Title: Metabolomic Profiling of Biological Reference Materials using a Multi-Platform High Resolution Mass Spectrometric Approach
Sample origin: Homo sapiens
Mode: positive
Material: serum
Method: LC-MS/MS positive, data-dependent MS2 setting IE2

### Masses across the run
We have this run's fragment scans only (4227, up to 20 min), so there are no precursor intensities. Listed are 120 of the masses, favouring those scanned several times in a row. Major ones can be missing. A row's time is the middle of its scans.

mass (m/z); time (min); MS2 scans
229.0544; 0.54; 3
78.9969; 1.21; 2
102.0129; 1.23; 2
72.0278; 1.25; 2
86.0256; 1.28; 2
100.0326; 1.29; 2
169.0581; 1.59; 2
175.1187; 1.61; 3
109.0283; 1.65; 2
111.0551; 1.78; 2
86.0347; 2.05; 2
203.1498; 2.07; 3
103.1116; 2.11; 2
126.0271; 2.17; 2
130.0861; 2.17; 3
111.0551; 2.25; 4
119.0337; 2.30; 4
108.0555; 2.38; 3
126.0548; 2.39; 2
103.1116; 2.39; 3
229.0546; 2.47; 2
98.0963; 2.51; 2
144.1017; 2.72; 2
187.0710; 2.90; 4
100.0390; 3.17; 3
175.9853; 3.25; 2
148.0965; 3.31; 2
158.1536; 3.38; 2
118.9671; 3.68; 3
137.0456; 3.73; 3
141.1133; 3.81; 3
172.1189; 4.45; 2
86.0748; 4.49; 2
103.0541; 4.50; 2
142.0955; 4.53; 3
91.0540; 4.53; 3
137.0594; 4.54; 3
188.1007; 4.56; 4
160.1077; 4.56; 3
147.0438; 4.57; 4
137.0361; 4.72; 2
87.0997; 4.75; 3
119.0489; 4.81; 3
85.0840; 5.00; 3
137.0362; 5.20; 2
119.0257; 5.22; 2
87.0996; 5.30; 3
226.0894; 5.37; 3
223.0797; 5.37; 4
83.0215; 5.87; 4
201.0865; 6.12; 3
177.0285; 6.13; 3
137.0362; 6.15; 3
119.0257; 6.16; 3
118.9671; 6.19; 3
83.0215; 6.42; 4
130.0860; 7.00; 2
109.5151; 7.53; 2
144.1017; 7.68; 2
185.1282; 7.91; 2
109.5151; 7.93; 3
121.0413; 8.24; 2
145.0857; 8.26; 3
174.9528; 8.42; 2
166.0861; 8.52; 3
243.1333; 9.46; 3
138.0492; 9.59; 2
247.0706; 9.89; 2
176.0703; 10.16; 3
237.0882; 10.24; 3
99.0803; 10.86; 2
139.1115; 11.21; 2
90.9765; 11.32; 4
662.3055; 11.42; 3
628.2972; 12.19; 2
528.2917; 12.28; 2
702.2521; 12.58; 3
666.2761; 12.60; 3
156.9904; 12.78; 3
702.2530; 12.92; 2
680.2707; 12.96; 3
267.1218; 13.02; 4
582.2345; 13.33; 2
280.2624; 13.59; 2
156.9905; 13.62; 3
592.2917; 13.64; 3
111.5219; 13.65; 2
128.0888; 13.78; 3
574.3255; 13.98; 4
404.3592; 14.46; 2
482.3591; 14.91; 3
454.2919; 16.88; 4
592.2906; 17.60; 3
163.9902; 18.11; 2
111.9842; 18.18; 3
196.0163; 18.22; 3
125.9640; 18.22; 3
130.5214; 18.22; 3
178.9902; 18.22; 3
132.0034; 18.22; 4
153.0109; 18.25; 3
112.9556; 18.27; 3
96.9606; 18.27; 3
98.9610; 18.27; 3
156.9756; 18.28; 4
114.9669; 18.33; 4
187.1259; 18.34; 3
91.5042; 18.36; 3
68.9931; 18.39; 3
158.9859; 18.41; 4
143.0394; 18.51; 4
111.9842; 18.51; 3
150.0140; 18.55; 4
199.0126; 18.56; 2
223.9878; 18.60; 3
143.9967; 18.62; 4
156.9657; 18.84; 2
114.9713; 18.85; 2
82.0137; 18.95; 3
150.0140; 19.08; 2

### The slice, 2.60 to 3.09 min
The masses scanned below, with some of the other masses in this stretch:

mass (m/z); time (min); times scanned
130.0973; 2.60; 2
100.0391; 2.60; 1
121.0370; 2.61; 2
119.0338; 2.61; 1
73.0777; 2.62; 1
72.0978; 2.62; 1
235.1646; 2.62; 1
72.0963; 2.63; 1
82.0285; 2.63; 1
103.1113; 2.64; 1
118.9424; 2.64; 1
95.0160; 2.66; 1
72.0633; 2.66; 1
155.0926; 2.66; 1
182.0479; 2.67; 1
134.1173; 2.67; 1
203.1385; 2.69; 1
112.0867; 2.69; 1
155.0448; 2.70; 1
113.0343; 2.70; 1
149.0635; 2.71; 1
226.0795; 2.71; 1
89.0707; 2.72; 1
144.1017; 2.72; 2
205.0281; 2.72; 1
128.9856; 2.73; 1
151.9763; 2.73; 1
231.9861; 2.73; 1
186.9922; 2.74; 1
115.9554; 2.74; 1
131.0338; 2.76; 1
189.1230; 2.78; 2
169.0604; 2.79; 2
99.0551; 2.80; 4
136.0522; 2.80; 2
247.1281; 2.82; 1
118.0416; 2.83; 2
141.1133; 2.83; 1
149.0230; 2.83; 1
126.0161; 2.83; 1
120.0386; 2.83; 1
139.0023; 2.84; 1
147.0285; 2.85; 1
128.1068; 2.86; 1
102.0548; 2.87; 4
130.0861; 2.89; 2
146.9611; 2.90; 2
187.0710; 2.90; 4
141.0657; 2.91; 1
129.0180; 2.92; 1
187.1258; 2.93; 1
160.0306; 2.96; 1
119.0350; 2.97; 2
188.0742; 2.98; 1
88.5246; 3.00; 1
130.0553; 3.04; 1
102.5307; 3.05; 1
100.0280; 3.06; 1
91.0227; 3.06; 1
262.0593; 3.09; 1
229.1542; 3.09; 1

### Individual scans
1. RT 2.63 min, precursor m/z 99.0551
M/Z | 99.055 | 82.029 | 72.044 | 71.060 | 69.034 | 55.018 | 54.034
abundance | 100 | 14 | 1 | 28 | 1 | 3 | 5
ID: The ion is C4H7N2O+. (p = 1.00).
Peak formulas, by exact mass: 54.034 = C3H4N+ (CH3NO lost); 55.018 = C3H3O+ (CH4N2 lost); 71.060 = C3H7N2+ (CO lost); 72.044 = C3H6NO+ (HCN lost); 82.029 = C4H4NO+ (NH3 lost); 99.055 = C4H7N2O+ precursor

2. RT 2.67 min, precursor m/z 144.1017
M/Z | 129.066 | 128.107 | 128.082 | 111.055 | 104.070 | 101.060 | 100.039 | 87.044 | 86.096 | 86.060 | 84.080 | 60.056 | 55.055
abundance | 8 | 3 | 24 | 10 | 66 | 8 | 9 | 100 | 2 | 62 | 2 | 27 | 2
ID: The ion is C7H14NO2+. (p = 0.98).
Peak formulas, by exact mass: 86.060 = C4H8NO+ (C3H6O lost); 87.044 = C4H7O2+ (C3H7N lost); 100.039 = C4H6NO2+ (C3H8 lost); 101.060 = C5H9O2+ (C2H5N lost); 104.070 = C4H10NO2+ (C3H4 lost)

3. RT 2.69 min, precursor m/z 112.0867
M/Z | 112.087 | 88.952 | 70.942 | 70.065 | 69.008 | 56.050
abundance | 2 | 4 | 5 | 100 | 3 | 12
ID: C5H10N3+; most likely C5H9N3 as [M+H]+. No structure assigned. (p = 0.71).
Chance of each structure for C5H9N3 [M+H]+: 2,5-dihydropyrrole-1-carboximidamide, N=C(N)N1CC=CC1 (0.18); pyrrolidin-2-ylcyanamide, N#CNC1CCCN1 (0.18); something else (0.64)
Peak formulas, by exact mass: 56.050 = C3H6N+ (C2H4N2 lost); 70.065 = C4H8N+ (CH2N2 lost); 112.087 = C5H10N3+ precursor

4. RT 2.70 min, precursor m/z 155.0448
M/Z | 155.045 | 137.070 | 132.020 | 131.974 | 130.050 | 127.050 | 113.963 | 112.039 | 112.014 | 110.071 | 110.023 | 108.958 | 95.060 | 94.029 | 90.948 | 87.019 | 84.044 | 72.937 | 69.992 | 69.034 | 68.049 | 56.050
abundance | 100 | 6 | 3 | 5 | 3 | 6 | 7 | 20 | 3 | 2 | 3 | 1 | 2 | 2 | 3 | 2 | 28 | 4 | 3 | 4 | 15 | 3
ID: C6H7N2O3+; most likely C6H6N2O3 as [M+H]+. No structure assigned. (p = 0.71).
Chance of each structure for C6H6N2O3 [M+H]+: 2-(2,4-dioxo-1H-pyrimidin-5-yl)acetaldehyde, O=CCc1c[nH]c(=O)[nH]c1=O (0.11); something else (0.89)
Peak formulas, by exact mass: 56.050 = C3H6N+ (C3HNO3 lost); 68.049 = C4H6N+ (C2HNO3 lost); 69.034 = C4H5O+ (C2H2N2O2 lost); 69.992 = C2NO2+ (C4H7NO lost); 84.044 = C4H6NO+ (C2HNO2 lost); 87.019 = C2H3N2O2+ (C4H4O lost); 94.029 = C5H4NO+ (CH3NO2 lost); 110.023 = C5H4NO2+ (CH3NO lost); 112.039 = C5H6NO2+ (HNCO lost); 127.050 = C5H7N2O2+ (CO lost); 155.045 = C6H7N2O3+ precursor

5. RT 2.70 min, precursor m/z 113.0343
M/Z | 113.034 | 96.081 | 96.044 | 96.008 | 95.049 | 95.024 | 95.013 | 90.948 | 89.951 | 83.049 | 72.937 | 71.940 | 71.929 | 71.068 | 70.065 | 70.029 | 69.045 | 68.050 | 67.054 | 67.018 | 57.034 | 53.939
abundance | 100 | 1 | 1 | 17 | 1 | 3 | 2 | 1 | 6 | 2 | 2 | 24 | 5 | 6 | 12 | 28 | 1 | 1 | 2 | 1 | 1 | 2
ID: C4H5N2O2+; most likely C4H4N2O2 as [M+H]+. No structure assigned.

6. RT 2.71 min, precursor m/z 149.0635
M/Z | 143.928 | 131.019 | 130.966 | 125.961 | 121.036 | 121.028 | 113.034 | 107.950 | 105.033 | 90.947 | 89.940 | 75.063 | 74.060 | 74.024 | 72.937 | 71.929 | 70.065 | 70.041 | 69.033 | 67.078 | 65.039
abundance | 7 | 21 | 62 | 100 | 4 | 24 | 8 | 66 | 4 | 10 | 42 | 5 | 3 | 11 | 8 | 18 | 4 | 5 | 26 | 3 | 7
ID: Tentative composition C5H10NO4+. What was isolated is the M+1 isotope of that ion.

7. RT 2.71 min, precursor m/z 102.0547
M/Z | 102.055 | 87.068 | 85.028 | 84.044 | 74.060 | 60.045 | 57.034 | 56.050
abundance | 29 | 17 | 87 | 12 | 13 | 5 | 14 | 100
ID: C4H8NO2+; most likely C4H7NO2 as [M+H]+. No structure assigned. (p = 0.71).
Chance of each structure for C4H7NO2 [M+H]+: Acetoacetamide, CC(=O)CC(N)=O (0.33); something else (0.67)
Peak formulas, by exact mass: 56.050 = C3H6N+ (CH2O2 lost); 57.034 = C3H5O+ (CH3NO lost); 60.045 = C2H6NO+ (C2H2O lost); 74.060 = C3H8NO+ (CO lost); 84.044 = C4H6NO+ (H2O lost); 85.028 = C4H5O2+ (NH3 lost); 102.055 = C4H8NO2+ precursor

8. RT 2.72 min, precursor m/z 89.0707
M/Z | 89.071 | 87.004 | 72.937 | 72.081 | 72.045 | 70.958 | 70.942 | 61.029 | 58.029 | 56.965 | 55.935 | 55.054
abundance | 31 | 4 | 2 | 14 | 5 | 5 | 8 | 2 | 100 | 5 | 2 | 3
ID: [M+H]+ of C3H8N2O, probably 1,3-Dimethylurea, CNC(=O)NC. (p = 0.77).
Chance of each structure for C3H8N2O [M+H]+: 1,3-Dimethylurea, CNC(=O)NC (0.77); something else (0.23)
Peak formulas, by exact mass: 58.029 = C2H4NO+ (CH5N lost); 72.045 = C3H6NO+ (NH3 lost); 89.071 = C3H9N2O+ precursor

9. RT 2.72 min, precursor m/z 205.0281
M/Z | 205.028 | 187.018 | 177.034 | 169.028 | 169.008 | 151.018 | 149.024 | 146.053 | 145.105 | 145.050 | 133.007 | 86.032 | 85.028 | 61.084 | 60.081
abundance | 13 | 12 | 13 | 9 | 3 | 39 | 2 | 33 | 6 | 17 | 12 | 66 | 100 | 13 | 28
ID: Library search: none. Formula: undetermined. Neutral losses: H2O to 187.018, CO to 177.034. By mass alone: 145.050 C6H9O4+, 85.028 C4H5O2+. Often a marker: 85.028 (the acylcarnitine marker); isomers are possible.

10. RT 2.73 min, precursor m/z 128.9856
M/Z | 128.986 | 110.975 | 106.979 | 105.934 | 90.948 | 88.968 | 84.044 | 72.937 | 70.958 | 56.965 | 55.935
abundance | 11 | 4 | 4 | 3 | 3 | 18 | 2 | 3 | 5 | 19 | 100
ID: Reads as inorganic or metal-containing ion. (p = 0.80)

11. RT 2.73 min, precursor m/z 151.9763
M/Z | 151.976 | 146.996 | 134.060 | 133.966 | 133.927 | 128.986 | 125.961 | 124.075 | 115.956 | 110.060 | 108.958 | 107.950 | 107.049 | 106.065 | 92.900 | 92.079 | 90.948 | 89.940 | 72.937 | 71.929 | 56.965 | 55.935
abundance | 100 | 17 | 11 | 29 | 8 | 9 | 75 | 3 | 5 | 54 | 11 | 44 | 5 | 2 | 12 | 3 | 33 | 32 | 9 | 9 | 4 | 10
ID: Reads as inorganic or metal-containing ion. (p = 0.80)

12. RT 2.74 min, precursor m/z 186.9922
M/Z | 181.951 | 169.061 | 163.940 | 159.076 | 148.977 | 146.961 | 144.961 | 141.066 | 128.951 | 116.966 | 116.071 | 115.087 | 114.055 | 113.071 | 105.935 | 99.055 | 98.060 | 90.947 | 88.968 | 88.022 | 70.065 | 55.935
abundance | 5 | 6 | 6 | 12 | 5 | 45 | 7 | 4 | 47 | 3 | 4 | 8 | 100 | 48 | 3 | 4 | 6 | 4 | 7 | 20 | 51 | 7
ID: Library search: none. Formula: undetermined.

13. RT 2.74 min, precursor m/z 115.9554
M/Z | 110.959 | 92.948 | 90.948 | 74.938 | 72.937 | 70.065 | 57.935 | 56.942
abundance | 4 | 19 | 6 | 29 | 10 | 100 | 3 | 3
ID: Reads as inorganic or metal-containing ion. (p = 0.80)

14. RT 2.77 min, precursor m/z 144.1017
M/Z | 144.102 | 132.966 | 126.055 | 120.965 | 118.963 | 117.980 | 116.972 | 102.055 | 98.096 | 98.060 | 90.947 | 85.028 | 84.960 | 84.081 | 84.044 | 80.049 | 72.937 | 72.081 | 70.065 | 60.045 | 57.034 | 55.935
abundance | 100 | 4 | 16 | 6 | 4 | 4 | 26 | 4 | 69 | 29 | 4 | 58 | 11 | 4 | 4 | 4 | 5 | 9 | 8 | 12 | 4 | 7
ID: The ion is C7H14NO2+. (p = 1.00). Likely class: Carboxylic acids and derivatives.
Peak formulas, by exact mass: 57.034 = C3H5O+ (C4H9NO lost); 60.045 = C2H6NO+ (C5H8O lost); 70.065 = C4H8N+ (C3H6O2 lost); 72.081 = C4H10N+ (C3H4O2 lost); 80.049 = C5H6N+; 84.044 = C4H6NO+ (C3H8O lost); 84.081 = C5H10N+ (C2H4O2 lost); 85.028 = C4H5O2+ (C3H9N lost); 98.060 = C5H8NO+ (C2H6O lost); 98.096 = C6H12N+ (CH2O2 lost); 102.055 = C4H8NO2+ (C3H6 lost); 144.102 = C7H14NO2+ precursor

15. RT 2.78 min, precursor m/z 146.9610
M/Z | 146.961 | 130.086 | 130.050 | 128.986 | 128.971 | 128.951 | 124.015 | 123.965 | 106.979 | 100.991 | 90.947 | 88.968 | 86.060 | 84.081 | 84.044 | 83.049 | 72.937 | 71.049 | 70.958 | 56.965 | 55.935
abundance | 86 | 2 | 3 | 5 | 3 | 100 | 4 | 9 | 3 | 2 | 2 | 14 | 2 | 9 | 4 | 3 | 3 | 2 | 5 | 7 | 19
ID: Reads as inorganic or metal-containing ion. (p = 0.80)

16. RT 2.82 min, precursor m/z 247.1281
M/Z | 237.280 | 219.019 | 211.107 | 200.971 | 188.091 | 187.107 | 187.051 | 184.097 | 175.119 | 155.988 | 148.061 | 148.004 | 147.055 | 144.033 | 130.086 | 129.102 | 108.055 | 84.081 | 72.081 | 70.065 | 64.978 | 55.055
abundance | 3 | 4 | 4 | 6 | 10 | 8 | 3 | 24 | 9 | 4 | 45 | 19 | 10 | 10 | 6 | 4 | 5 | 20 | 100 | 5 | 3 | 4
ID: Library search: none. Candidate ion formulas, none certain: C10H19N2O5+, score 0.42. By mass alone: 130.086 C6H12NO2+, 108.055 C5H6N3+, 84.081 C5H10N+, 72.081 C4H10N+. Often a marker: 84.081 (lysine or pipecolate immonium); isomers are possible.

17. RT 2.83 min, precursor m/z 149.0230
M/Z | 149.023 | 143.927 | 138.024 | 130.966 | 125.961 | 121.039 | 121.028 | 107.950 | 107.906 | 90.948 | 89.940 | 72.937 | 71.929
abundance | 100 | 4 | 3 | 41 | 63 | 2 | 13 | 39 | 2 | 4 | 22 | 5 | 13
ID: Reads as inorganic or metal-containing ion. (p = 0.80)

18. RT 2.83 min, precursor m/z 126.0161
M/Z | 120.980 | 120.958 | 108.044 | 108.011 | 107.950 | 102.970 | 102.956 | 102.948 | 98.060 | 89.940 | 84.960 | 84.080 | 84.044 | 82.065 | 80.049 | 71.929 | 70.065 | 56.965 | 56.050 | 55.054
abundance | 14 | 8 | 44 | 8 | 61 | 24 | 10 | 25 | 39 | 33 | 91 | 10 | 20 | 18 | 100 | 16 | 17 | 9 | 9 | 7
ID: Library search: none. Formula: undetermined.

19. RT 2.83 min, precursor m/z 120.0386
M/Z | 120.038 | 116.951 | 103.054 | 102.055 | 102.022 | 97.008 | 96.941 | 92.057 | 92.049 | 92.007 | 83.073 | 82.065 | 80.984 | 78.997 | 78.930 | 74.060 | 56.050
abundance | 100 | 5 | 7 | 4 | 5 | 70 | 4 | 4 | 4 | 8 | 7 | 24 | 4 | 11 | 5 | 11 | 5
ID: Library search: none. Formula: undetermined. Neutral losses: C2H4 to 92.007.

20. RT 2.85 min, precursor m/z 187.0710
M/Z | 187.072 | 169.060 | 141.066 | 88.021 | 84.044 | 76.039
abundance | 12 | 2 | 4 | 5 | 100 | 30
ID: The ion is C7H11N2O4+. (p = 1.00). Likely class: Carboxylic acids and derivatives.
Chance of each structure: NC(CCC(=O)O)C(=O)NCC(=O)O as [M+H-H2O]+ (0.28); Pyroglutamylglycine, O=C(O)CNC(=O)C1CCC(O)=N1 as [M+H]+ (0.19); something else (0.53)
Peak formulas, by exact mass: 76.039 = C2H6NO2+ (C5H5NO2 lost); 84.044 = C4H6NO+ (C3H5NO3 lost); 187.072 = C7H11N2O4+ precursor

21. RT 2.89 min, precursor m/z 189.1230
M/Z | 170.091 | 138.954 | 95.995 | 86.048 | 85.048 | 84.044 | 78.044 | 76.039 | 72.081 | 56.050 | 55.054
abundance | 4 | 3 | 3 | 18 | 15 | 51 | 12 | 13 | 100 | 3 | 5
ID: C8H17N2O3+; most likely C8H16N2O3 as [M+H]+. No structure assigned. (p = 0.95). Likely class: Carboxylic acids and derivatives.
Chance of each structure for C8H16N2O3 [M+H]+: Val-L-Ala, CC(NC(=O)C(N)C(C)C)C(=O)O (0.09); 2-(3-aminohexanoylamino)acetic acid, CCCC(N)CC(=O)NCC(=O)O (in silico) (0.07); something else (0.84)
Peak formulas, by exact mass: 55.054 = C4H7+ (C4H10N2O3 lost); 72.081 = C4H10N+ (C4H7NO3 lost); 76.039 = C2H6NO2+ (C6H11NO lost); 84.044 = C4H6NO+ (C4H11NO2 lost)

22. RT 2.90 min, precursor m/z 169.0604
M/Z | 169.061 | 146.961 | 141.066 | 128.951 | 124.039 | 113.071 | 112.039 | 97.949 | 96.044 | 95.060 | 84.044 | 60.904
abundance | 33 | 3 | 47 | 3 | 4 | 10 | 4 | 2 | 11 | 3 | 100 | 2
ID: C7H9N2O3+; most likely C7H8N2O3 as [M+H]+. No structure assigned. (p = 0.71).
Chance of each structure for C7H8N2O3 [M+H]+: 3,7,8,8a-tetrahydro-2H-pyrrolo[1,2-a]pyrazine-1,4,6-trione, O=C1NCC(=O)N2C(=O)CCC12 (0.13); 4,7,8,8a-tetrahydropyrrolo[1,2-a]pyrazine-1,3,6-trione, O=C1CN2C(=O)CCC2C(=O)N1 (0.08); something else (0.79)
Peak formulas, by exact mass: 84.044 = C4H6NO+ (C3H3NO2 lost); 96.044 = C5H6NO+ (C2H3NO2 lost); 113.071 = C5H9N2O+ (C2O2 lost); 124.039 = C6H6NO2+ (CH3NO lost); 141.066 = C6H9N2O2+ (CO lost); 169.061 = C7H9N2O3+ precursor

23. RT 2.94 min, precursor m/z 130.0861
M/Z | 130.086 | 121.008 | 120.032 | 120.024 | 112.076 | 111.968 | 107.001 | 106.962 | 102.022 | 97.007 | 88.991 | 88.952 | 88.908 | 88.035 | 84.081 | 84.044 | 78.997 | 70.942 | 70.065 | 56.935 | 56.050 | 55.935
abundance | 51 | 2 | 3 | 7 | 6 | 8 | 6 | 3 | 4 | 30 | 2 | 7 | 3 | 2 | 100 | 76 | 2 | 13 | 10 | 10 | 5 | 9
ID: The ion is C6H12NO2+. (p = 1.00). Likely class: Carboxylic acids and derivatives.
Peak formulas, by exact mass: 56.050 = C3H6N+ (C3H6O2 lost); 70.065 = C4H8N+ (C2H4O2 lost); 84.044 = C4H6NO+ (C2H6O lost); 84.081 = C5H10N+ (CH2O2 lost); 112.076 = C6H10NO+ (H2O lost); 130.086 = C6H12NO2+ precursor

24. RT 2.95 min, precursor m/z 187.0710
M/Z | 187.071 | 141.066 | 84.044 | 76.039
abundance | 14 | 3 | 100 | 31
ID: The ion is C7H11N2O4+. (p = 1.00). Likely class: Carboxylic acids and derivatives.
Chance of each structure: NC(CCC(=O)O)C(=O)NCC(=O)O as [M+H-H2O]+ (0.28); Pyroglutamylglycine, O=C(O)CNC(=O)C1CCC(O)=N1 as [M+H]+ (0.19); something else (0.53)
Peak formulas, by exact mass: 76.039 = C2H6NO2+ (C5H5NO2 lost); 84.044 = C4H6NO+ (C3H5NO3 lost); 187.071 = C7H11N2O4+ precursor

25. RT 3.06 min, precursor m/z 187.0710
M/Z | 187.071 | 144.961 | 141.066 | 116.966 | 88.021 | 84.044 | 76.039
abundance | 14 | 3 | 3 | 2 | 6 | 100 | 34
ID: The ion is C7H11N2O4+. (p = 1.00). Likely class: Carboxylic acids and derivatives.
Chance of each structure: NC(CCC(=O)O)C(=O)NCC(=O)O as [M+H-H2O]+ (0.28); Pyroglutamylglycine, O=C(O)CNC(=O)C1CCC(O)=N1 as [M+H]+ (0.19); something else (0.53)
Peak formulas, by exact mass: 76.039 = C2H6NO2+ (C5H5NO2 lost); 84.044 = C4H6NO+ (C3H5NO3 lost); 187.071 = C7H11N2O4+ precursor

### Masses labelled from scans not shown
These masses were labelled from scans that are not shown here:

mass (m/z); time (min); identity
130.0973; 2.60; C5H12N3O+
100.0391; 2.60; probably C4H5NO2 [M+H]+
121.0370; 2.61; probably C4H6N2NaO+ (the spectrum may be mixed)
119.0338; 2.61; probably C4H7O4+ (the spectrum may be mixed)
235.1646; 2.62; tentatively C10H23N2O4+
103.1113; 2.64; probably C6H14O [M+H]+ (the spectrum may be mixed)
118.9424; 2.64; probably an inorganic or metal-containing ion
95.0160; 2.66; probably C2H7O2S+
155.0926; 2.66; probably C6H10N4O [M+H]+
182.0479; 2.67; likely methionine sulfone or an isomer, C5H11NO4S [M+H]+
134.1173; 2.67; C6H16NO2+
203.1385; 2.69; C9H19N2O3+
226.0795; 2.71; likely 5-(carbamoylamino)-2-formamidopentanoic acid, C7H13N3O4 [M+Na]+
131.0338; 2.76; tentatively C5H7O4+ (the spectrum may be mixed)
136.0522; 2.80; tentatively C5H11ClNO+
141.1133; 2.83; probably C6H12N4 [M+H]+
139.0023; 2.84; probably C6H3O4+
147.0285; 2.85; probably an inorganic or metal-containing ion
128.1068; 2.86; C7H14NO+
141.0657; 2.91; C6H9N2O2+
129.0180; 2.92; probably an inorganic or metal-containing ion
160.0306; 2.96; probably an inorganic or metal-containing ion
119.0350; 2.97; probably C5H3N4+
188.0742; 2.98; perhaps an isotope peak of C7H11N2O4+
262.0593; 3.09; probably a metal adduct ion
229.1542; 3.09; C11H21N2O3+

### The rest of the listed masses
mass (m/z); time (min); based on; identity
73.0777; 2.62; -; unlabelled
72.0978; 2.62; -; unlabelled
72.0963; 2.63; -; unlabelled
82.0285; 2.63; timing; probably [M+H-H2O]+ of the molecule that gives 100.0391 (C4H5NO2)
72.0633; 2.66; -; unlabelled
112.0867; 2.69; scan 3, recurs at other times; probably C5H9N3 [M+H]+ (perhaps background, or a peak's tail)
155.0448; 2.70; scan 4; probably C6H6N2O3 [M+H]+
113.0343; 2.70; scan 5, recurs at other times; probably C4H4N2O2 [M+H]+ (perhaps background, or a peak's tail)
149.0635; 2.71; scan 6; perhaps an isotope peak of C5H10NO4+
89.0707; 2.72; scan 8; likely 1,3-Dimethylurea, C3H8N2O [M+H]+
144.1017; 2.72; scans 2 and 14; C7H14NO2+
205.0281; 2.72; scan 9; unlabelled
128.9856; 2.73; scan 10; probably an inorganic or metal-containing ion
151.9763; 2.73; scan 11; probably an inorganic or metal-containing ion
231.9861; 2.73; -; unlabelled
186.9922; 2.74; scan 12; unlabelled
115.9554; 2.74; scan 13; probably an inorganic or metal-containing ion
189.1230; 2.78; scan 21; probably C8H16N2O3 [M+H]+
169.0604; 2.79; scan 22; probably C7H8N2O3 [M+H]+
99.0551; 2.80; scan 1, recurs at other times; C4H7N2O+ (perhaps background, or a peak's tail)
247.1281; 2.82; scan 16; unlabelled
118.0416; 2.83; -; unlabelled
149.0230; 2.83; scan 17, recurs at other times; probably an inorganic or metal-containing ion (perhaps background, or a peak's tail)
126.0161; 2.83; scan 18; unlabelled
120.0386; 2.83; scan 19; unlabelled
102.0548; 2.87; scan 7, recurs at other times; probably C4H7NO2 [M+H]+ (perhaps background, or a peak's tail)
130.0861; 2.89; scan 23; C6H12NO2+
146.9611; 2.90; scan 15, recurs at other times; probably an inorganic or metal-containing ion (perhaps background, or a peak's tail)
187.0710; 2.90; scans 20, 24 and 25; C7H11N2O4+
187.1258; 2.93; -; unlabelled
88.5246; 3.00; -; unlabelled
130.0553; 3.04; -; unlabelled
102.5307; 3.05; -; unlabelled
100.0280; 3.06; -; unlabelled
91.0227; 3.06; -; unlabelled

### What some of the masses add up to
- At 2.60 min, 2 masses probably come from one molecule, C4H5NO2: 100.0391 [M+H]+ and 82.0285 [M+H-H2O]+.